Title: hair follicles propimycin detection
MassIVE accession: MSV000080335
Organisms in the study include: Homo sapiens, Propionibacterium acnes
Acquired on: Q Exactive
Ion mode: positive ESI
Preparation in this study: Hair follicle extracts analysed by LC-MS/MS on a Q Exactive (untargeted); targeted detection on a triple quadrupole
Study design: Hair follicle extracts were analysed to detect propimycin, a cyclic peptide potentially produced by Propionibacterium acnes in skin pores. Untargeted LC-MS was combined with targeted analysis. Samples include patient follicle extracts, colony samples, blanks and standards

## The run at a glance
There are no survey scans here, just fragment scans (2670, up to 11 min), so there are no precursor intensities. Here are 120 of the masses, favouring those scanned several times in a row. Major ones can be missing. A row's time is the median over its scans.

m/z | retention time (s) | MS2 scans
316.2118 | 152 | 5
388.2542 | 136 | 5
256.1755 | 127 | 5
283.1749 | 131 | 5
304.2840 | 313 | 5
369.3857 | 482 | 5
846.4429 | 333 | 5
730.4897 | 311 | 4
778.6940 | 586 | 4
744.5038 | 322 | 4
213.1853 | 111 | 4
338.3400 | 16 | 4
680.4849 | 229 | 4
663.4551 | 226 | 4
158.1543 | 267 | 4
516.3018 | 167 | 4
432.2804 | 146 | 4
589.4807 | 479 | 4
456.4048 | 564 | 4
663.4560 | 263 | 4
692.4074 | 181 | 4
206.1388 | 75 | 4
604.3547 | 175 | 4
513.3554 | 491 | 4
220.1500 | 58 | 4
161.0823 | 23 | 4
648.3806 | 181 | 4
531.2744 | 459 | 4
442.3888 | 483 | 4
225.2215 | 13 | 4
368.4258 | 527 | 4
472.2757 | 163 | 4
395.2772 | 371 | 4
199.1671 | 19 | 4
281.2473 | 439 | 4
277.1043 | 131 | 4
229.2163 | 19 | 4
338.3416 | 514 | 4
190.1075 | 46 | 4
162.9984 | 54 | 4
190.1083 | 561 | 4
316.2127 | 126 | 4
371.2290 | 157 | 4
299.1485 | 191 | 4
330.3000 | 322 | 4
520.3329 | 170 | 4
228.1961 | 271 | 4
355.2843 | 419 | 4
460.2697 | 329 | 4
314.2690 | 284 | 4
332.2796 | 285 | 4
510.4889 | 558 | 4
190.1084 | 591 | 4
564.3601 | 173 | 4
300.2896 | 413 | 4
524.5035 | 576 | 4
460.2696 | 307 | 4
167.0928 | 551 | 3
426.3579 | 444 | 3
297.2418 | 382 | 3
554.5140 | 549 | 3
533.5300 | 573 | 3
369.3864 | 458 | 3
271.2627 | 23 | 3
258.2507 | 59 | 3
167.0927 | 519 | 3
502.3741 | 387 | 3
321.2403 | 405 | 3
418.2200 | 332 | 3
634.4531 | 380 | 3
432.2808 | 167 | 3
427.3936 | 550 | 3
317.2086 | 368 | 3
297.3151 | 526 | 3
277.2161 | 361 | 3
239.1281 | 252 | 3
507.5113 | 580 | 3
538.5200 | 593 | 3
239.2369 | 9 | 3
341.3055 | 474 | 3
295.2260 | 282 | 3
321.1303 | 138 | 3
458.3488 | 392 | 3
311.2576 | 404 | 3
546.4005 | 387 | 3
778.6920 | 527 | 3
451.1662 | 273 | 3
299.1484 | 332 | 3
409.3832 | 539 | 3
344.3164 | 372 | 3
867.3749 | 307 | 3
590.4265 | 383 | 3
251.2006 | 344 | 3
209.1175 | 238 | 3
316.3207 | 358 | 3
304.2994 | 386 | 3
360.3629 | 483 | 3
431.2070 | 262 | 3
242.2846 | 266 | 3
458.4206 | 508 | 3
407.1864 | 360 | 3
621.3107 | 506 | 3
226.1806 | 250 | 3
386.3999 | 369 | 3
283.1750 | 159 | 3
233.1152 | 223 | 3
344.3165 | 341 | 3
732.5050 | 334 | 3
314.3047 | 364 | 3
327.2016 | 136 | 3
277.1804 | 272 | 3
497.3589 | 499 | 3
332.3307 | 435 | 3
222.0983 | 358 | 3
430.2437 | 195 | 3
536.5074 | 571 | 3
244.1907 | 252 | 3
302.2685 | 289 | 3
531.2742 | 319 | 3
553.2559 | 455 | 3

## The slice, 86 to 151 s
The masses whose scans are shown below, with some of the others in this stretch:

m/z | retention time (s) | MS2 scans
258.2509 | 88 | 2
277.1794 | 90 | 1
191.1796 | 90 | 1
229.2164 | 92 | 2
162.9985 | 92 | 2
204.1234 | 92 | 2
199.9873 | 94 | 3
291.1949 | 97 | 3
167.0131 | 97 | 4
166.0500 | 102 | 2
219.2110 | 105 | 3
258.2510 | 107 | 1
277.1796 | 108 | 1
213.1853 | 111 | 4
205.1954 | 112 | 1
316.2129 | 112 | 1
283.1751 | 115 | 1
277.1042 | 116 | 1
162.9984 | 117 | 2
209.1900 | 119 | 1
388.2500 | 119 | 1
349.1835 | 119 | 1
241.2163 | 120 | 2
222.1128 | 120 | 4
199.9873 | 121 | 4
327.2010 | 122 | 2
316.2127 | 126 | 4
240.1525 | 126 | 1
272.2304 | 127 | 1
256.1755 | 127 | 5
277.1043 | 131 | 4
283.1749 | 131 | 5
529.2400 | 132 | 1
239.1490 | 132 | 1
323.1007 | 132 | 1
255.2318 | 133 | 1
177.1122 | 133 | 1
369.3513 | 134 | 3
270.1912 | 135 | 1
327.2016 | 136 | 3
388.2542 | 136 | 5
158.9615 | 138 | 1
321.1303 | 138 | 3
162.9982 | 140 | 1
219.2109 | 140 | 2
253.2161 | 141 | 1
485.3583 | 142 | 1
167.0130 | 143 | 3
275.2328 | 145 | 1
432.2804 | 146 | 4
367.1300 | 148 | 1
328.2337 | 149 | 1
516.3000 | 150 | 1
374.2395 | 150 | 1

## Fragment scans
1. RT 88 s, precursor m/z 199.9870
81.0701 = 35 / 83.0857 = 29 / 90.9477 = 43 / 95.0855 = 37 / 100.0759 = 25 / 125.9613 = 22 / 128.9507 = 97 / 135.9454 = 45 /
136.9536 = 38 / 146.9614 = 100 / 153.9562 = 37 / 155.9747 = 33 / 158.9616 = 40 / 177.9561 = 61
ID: Reads as inorganic or metal-containing ion.

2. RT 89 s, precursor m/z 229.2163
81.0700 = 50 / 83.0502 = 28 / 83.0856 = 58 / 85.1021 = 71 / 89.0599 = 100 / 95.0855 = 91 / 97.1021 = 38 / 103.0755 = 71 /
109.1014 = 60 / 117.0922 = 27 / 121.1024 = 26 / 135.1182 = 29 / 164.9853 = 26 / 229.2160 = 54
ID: Fragments with one fitting formula: 97.1021 C7H13+, 89.0599 C4H9O2+, 85.1021 C6H13+, 83.0856 C6H11+. Possible markers: 89.0599 (polyethylene glycol unit).

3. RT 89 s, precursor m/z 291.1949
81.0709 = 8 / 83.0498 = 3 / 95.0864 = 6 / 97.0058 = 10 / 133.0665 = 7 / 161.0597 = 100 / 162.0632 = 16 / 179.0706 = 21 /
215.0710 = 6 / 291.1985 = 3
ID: Best ion formula, uncertain: C18H27O3+. The call may need more than this one scan.

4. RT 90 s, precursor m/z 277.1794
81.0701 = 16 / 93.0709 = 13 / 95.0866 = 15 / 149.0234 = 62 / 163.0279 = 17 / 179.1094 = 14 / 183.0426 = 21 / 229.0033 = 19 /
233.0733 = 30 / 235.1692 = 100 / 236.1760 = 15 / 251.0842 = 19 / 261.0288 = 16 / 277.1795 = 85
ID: Neutral losses: C2H2O to 235.1692. Composition C17H25O3+; not identified further. A better scan would help confirm this.

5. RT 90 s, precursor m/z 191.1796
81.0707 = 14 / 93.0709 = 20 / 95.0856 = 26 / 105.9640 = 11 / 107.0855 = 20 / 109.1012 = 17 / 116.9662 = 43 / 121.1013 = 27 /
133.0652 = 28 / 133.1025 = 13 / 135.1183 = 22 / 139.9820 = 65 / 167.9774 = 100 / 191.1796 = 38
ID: Composition C14H23+; not identified further. Another ion of the same compound would help confirm this. Much of the strong signal is not assigned to this ion.

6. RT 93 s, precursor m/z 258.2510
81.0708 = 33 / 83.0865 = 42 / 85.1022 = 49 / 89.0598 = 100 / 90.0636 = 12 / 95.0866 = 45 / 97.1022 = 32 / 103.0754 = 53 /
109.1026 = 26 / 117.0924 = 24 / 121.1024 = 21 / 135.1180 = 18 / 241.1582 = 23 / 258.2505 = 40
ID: Unknown.

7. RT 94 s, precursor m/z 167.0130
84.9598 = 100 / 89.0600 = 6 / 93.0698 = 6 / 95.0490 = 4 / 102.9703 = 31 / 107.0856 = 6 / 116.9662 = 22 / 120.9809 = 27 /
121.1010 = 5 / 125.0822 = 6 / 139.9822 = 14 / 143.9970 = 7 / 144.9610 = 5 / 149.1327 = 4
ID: Reads as inorganic or metal-containing ion. A better scan would help confirm this.

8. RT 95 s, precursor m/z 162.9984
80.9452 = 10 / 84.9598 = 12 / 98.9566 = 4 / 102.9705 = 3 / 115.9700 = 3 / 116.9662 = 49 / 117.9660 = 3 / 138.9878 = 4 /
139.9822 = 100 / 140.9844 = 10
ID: Reads as inorganic or metal-containing ion.

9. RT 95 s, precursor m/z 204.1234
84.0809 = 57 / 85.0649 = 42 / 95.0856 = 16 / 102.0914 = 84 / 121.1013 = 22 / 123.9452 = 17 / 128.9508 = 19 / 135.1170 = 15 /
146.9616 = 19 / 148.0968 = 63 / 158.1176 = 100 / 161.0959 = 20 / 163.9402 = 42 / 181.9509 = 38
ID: Peaks explained: 158.1176 C8H16NO2+, 148.0968 C6H14NO3+, 102.0914 C5H12NO+, 95.0856 C7H11+, 85.0649 C5H9O+, 84.0809 C5H10N+. Composition C9H18NO4+; not identified further. Class: Carboxylic acids and derivatives.

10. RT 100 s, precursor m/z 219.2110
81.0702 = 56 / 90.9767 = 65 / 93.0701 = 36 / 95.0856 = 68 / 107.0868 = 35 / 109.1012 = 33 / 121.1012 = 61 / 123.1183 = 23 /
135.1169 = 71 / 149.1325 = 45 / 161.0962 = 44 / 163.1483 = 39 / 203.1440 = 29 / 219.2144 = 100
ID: Neutral losses: C4H8 to 163.1483. Fragments with one fitting formula: 163.1483 C12H19+, 149.1325 C11H17+, 95.0856 C7H11+, 93.0701 C7H9+, 81.0702 C6H9+.

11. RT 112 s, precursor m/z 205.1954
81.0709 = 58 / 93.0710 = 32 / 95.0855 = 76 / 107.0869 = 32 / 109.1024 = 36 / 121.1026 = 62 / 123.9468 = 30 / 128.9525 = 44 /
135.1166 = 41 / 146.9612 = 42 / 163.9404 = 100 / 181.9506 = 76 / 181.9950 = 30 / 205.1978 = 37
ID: Peaks explained: 95.0855 C7H11+, 81.0709 C6H9+. Composition C15H25+; not identified further. Possibly formed in the source.

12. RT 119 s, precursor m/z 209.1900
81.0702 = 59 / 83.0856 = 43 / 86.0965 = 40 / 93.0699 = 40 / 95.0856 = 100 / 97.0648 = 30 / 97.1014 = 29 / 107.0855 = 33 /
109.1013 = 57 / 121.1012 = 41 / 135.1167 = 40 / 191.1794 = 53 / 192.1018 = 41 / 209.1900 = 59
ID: Neutral losses: H2O to 191.1794. Fragments with one fitting formula: 109.1013 C8H13+, 95.0856 C7H11+, 93.0699 C7H9+, 83.0856 C6H11+, 81.0702 C6H9+.

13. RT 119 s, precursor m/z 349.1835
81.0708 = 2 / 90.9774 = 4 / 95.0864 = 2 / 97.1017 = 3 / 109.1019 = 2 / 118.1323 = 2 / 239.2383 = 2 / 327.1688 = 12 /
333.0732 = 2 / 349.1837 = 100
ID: Composition C14H30NaO8+; not identified further. Another ion of the same compound would help confirm this.

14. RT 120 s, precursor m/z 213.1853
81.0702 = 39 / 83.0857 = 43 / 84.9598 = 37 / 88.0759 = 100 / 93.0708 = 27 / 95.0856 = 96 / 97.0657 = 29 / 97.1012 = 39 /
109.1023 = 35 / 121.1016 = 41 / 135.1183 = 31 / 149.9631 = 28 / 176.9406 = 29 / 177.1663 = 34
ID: Fragments with one fitting formula: 97.1012 C7H13+, 97.0657 C6H9O+, 95.0856 C7H11+, 83.0857 C6H11+, 81.0702 C6H9+.

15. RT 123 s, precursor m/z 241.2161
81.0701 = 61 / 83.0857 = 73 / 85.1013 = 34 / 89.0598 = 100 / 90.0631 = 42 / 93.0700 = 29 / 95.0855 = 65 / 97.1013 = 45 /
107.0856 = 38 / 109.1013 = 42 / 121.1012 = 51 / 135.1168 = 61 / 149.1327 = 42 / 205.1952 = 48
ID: Peaks explained: 95.0855 C7H11+, 83.0857 C6H11+, 81.0701 C6H9+. Composition C15H29O2+; not identified further.

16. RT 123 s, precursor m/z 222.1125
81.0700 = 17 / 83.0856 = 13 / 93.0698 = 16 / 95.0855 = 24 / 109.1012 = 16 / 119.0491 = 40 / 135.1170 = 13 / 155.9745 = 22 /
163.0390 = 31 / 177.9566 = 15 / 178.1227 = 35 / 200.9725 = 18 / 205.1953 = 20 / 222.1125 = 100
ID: Neutral losses: CO2 to 178.1227, C3H9N to 163.0390, C5H7NO3 to 93.0698. Assigned product ions: 178.1227 C11H16NO+, 163.0390 C9H7O3+, 119.0491 C8H7O+, 109.1012 C8H13+, 95.0855 C7H11+, 81.0700 C6H9+. Best ion formula, uncertain: C12H16NO3+.
Possible structures for C12H16NO3 [M]+ (probability):
  14% C[N+](C)(C)C(C(=O)O)C(=O)c1ccccc1 (in silico)
  3% C[N+](C)(C)CC(=O)c1ccc(C(=O)O)cc1 (in silico)
  83% something else

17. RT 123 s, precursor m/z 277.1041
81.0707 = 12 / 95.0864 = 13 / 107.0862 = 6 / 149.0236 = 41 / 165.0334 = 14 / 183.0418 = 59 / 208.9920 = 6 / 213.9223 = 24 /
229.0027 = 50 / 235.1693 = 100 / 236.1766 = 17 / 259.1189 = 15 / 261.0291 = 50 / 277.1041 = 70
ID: Best ion formula, uncertain: C10H22KO6+. Another ion of the same compound would help confirm this.

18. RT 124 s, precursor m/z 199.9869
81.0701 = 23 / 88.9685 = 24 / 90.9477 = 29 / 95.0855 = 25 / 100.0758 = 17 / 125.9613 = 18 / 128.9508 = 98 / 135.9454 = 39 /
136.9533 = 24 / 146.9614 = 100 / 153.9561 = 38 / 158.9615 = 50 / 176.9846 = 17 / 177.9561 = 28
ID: Reads as inorganic or metal-containing ion.

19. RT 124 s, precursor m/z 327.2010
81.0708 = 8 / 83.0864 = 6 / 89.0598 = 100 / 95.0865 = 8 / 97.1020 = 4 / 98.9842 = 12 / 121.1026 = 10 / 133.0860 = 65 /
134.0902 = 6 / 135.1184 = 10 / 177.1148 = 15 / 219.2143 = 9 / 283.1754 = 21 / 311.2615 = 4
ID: C14H30O8, seen as [M+H]+; assigned to heptaethylene glycol, OCCOCCOCCOCCOCCOCCOCCO.
Possible structures for C14H30O8 [M+H]+ (probability):
  93% heptaethylene glycol, OCCOCCOCCOCCOCCOCCOCCO
  7% something else

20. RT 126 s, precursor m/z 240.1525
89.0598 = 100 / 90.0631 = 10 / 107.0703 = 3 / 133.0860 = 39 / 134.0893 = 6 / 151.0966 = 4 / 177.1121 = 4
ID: Likely formula C10H22O6 ([M+H]+, ion C10H23O6+). What was isolated is the M+1 isotope of that ion.

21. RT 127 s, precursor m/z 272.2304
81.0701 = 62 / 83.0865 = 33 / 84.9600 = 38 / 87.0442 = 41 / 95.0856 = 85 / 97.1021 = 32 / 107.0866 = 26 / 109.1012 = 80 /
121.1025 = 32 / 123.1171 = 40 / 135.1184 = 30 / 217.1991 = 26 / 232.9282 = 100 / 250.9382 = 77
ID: No confident match or formula.

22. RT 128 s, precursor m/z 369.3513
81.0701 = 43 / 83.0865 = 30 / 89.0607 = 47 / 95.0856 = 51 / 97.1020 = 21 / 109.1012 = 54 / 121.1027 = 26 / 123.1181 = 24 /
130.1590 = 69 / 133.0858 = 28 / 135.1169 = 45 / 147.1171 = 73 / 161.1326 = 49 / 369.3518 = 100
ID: Composition C27H45+; not identified further. A better scan would help confirm this.

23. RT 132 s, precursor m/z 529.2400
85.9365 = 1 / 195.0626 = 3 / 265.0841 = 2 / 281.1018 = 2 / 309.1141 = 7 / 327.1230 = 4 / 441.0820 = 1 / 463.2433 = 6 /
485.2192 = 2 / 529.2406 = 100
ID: Candidate ion formulas, none certain: C27H38NaO9+ 0.38.

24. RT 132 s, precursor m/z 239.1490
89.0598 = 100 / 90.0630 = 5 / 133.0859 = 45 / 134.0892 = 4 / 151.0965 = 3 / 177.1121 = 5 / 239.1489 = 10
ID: Fragments: 133.0859 C6H13O3+, 89.0598 C4H9O2+. Likely pentaethylene glycol, OCCOCCOCCOCCOCCO or a close isomer (C10H22O6, [M+H]+).
Possible structures for C10H22O6 [M+H]+ (probability):
  45% pentaethylene glycol, OCCOCCOCCOCCOCCO
  55% something else

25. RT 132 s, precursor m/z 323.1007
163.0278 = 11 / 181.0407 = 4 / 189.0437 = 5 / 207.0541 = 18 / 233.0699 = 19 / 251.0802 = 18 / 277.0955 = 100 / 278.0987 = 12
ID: Reads as metal adduct ion.

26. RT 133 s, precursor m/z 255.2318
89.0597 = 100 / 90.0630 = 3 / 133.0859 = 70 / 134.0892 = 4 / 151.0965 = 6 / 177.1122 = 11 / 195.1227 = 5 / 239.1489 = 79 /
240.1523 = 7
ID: Best ion formula, uncertain: C16H31O2+. A better scan would help confirm this. Much of the strong signal is not assigned to this ion.

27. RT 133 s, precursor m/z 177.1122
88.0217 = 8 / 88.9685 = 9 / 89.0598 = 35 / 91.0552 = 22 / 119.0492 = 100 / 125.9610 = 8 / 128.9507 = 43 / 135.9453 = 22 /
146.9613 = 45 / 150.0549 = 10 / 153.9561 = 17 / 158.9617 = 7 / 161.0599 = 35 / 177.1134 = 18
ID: Fragments: 91.0552 C7H7+, 89.0598 C4H9O2+. Likely formula C8H16O4 ([M+H]+, ion C8H17O4+). Much of the strong signal is not assigned to this ion.

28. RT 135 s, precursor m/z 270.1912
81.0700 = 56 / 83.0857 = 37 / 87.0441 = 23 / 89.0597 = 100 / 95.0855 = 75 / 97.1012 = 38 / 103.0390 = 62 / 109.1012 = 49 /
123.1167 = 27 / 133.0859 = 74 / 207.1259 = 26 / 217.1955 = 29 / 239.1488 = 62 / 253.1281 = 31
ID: Neutral losses: CH5N to 239.1488.

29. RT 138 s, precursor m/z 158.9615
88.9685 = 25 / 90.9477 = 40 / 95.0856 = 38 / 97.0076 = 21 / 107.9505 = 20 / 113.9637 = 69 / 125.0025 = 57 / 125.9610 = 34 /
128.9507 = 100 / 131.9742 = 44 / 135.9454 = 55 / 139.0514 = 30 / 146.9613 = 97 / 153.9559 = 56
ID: Reads as salt cluster ion.

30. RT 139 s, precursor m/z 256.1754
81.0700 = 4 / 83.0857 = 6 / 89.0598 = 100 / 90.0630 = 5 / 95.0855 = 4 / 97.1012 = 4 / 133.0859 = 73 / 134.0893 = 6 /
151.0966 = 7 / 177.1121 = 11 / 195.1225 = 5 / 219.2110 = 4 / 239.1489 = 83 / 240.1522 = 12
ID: Neutral losses: NH3 to 239.1489. Fragments: 239.1489 C10H23O6+, 89.0598 C4H9O2+. Likely pentaethylene glycol, OCCOCCOCCOCCOCCO (C10H22O6, [M+NH4]+).
Possible structures for C10H22O6 [M+NH4]+ (probability):
  78% pentaethylene glycol, OCCOCCOCCOCCOCCO
  22% something else

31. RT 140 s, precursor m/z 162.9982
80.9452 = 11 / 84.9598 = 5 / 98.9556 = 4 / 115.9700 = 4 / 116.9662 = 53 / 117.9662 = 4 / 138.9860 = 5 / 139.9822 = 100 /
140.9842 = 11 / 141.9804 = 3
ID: Reads as inorganic or metal-containing ion.

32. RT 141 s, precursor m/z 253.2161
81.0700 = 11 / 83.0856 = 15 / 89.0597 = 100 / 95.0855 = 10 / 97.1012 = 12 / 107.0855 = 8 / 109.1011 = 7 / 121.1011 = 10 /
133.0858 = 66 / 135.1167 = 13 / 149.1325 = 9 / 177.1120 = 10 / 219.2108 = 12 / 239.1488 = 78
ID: Composition C16H29O2+; not identified further. A better scan would help confirm this.

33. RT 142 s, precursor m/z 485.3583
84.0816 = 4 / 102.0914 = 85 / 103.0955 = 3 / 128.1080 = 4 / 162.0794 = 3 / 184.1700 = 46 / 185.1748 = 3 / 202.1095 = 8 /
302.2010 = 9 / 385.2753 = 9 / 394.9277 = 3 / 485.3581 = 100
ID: Peaks explained: 184.1700 C11H22NO+, 102.0914 C5H12NO+. Likely formula C26H48N2O6 ([M+H]+, ion C26H49N2O6+).
Possible structures for C26H48N2O6 [M+H]+ (probability):
  49% CC1(C)CC(OC(=O)CCC(=O)OC2CC(C)(C)N(CCO)C(C)(C)C2)CC(C)(C)N1CCO
  5% CCON1C(C)(C)CC(OC(=O)CCC(=O)OC2CC(C)(C)N(OCC)C(C)(C)C2)CC1(C)C
  46% something else

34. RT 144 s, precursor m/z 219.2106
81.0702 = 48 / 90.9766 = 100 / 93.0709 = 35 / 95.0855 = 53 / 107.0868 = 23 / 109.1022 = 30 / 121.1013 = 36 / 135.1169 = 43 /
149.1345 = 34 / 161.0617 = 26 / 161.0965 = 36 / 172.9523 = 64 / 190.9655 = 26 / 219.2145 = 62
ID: Composition C16H27+; not identified further. Another ion of the same compound would help confirm this.

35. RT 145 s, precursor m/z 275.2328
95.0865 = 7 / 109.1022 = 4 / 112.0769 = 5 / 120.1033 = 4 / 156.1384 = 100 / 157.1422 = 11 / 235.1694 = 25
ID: Assigned product ions: 156.1384 C9H18NO+, 95.0865 C7H11+. Likely formula C14H31N2O3 ([M]+, ion C14H31N2O3+).
Possible structures for C14H31N2O3 [M]+ (probability):
  21% CCCCCC(=O)NCCC[N+](C)(C)CC(O)CO (in silico)
  79% something else

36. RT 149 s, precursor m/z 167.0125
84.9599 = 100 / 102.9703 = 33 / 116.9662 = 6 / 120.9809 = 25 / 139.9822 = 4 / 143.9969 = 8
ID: Reads as inorganic or metal-containing ion.

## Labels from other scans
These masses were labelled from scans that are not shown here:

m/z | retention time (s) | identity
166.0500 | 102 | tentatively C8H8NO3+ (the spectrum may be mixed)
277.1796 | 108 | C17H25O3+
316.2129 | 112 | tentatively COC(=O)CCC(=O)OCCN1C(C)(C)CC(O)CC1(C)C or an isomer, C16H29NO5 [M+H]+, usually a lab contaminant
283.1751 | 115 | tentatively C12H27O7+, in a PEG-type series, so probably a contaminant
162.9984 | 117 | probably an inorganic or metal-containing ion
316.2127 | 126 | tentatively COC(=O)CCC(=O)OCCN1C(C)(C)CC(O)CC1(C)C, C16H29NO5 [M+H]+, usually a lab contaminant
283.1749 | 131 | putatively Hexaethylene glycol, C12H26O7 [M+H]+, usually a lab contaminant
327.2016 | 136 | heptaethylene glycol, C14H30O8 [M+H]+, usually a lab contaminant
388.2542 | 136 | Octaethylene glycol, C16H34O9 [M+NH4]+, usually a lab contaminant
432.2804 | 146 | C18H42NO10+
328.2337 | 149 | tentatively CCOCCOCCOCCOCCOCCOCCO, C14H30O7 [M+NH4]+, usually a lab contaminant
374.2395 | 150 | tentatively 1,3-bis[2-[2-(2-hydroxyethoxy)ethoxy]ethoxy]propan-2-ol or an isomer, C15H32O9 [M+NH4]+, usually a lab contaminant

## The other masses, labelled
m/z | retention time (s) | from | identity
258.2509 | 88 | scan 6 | unknown
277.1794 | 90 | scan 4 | probably C17H25O3+
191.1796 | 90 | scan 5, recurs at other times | probably C14H23+ (the spectrum may be mixed) (perhaps background, or a peak's tail)
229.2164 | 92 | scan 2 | unknown
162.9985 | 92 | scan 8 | probably an inorganic or metal-containing ion
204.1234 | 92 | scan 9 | C9H18NO4+
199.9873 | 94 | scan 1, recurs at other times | probably an inorganic or metal-containing ion (perhaps background, or a peak's tail)
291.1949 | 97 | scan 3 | tentatively C18H27O3+
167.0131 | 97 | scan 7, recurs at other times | probably an inorganic or metal-containing ion (perhaps background, or a peak's tail)
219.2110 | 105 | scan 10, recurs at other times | unknown (perhaps background, or a peak's tail)
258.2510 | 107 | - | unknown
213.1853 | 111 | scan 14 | unknown
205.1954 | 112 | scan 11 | probably C15H25+
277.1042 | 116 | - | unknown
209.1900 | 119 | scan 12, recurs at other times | unknown (perhaps background, or a peak's tail)
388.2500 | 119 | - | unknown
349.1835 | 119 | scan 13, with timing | probably [M+Na]+ of the molecule that gives 327.2010 (heptaethylene glycol), usually a lab contaminant
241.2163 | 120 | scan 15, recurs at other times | C15H29O2+ (perhaps background, or a peak's tail)
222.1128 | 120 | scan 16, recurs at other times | tentatively C12H16NO3+ (perhaps background, or a peak's tail)
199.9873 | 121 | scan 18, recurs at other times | probably an inorganic or metal-containing ion (perhaps background, or a peak's tail)
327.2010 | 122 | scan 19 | heptaethylene glycol, C14H30O8 [M+H]+, usually a lab contaminant
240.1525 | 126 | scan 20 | perhaps an isotope peak of C10H23O6+
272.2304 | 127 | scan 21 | unknown
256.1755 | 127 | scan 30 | likely pentaethylene glycol, C10H22O6 [M+NH4]+, usually a lab contaminant
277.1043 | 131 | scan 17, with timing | probably [M+K]+ of the molecule that gives 256.1755 (likely pentaethylene glycol), usually a lab contaminant
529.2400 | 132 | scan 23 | unknown
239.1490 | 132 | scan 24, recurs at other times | likely pentaethylene glycol or an isomer, C10H22O6 [M+H]+, usually a lab contaminant (perhaps background, or a peak's tail)
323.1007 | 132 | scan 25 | probably a metal adduct ion
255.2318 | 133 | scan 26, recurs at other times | tentatively C16H31O2+ (the spectrum may be mixed) (perhaps background, or a peak's tail)
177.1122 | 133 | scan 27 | probably C8H16O4 [M+H]+ (the spectrum may be mixed)
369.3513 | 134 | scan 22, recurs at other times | probably C27H45+ (perhaps background, or a peak's tail)
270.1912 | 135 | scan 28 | unknown
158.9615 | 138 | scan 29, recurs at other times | probably a salt cluster ion (perhaps background, or a peak's tail)
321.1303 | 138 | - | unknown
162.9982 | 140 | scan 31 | probably an inorganic or metal-containing ion
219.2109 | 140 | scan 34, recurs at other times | probably C16H27+ (perhaps background, or a peak's tail)
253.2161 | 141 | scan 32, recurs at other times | probably C16H29O2+ (perhaps background, or a peak's tail)
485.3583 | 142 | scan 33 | probably C26H48N2O6 [M+H]+
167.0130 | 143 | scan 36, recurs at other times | probably an inorganic or metal-containing ion (perhaps background, or a peak's tail)
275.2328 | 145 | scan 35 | probably C14H31N2O3 [M]+
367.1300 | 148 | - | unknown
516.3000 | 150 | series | likely a PEG-type polymer or detergent, in a series 44.026 Da apart in neutral mass

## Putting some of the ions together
- At 122 s, 2 masses probably come from one molecule, heptaethylene glycol (C14H30O8), usually a lab contaminant: 327.2010 [M+H]+ and 349.1835 [M+Na]+.
- At 127 s, 2 masses probably come from one molecule, likely pentaethylene glycol (C10H22O6), usually a lab contaminant: 256.1755 [M+NH4]+ and 277.1043 [M+K]+.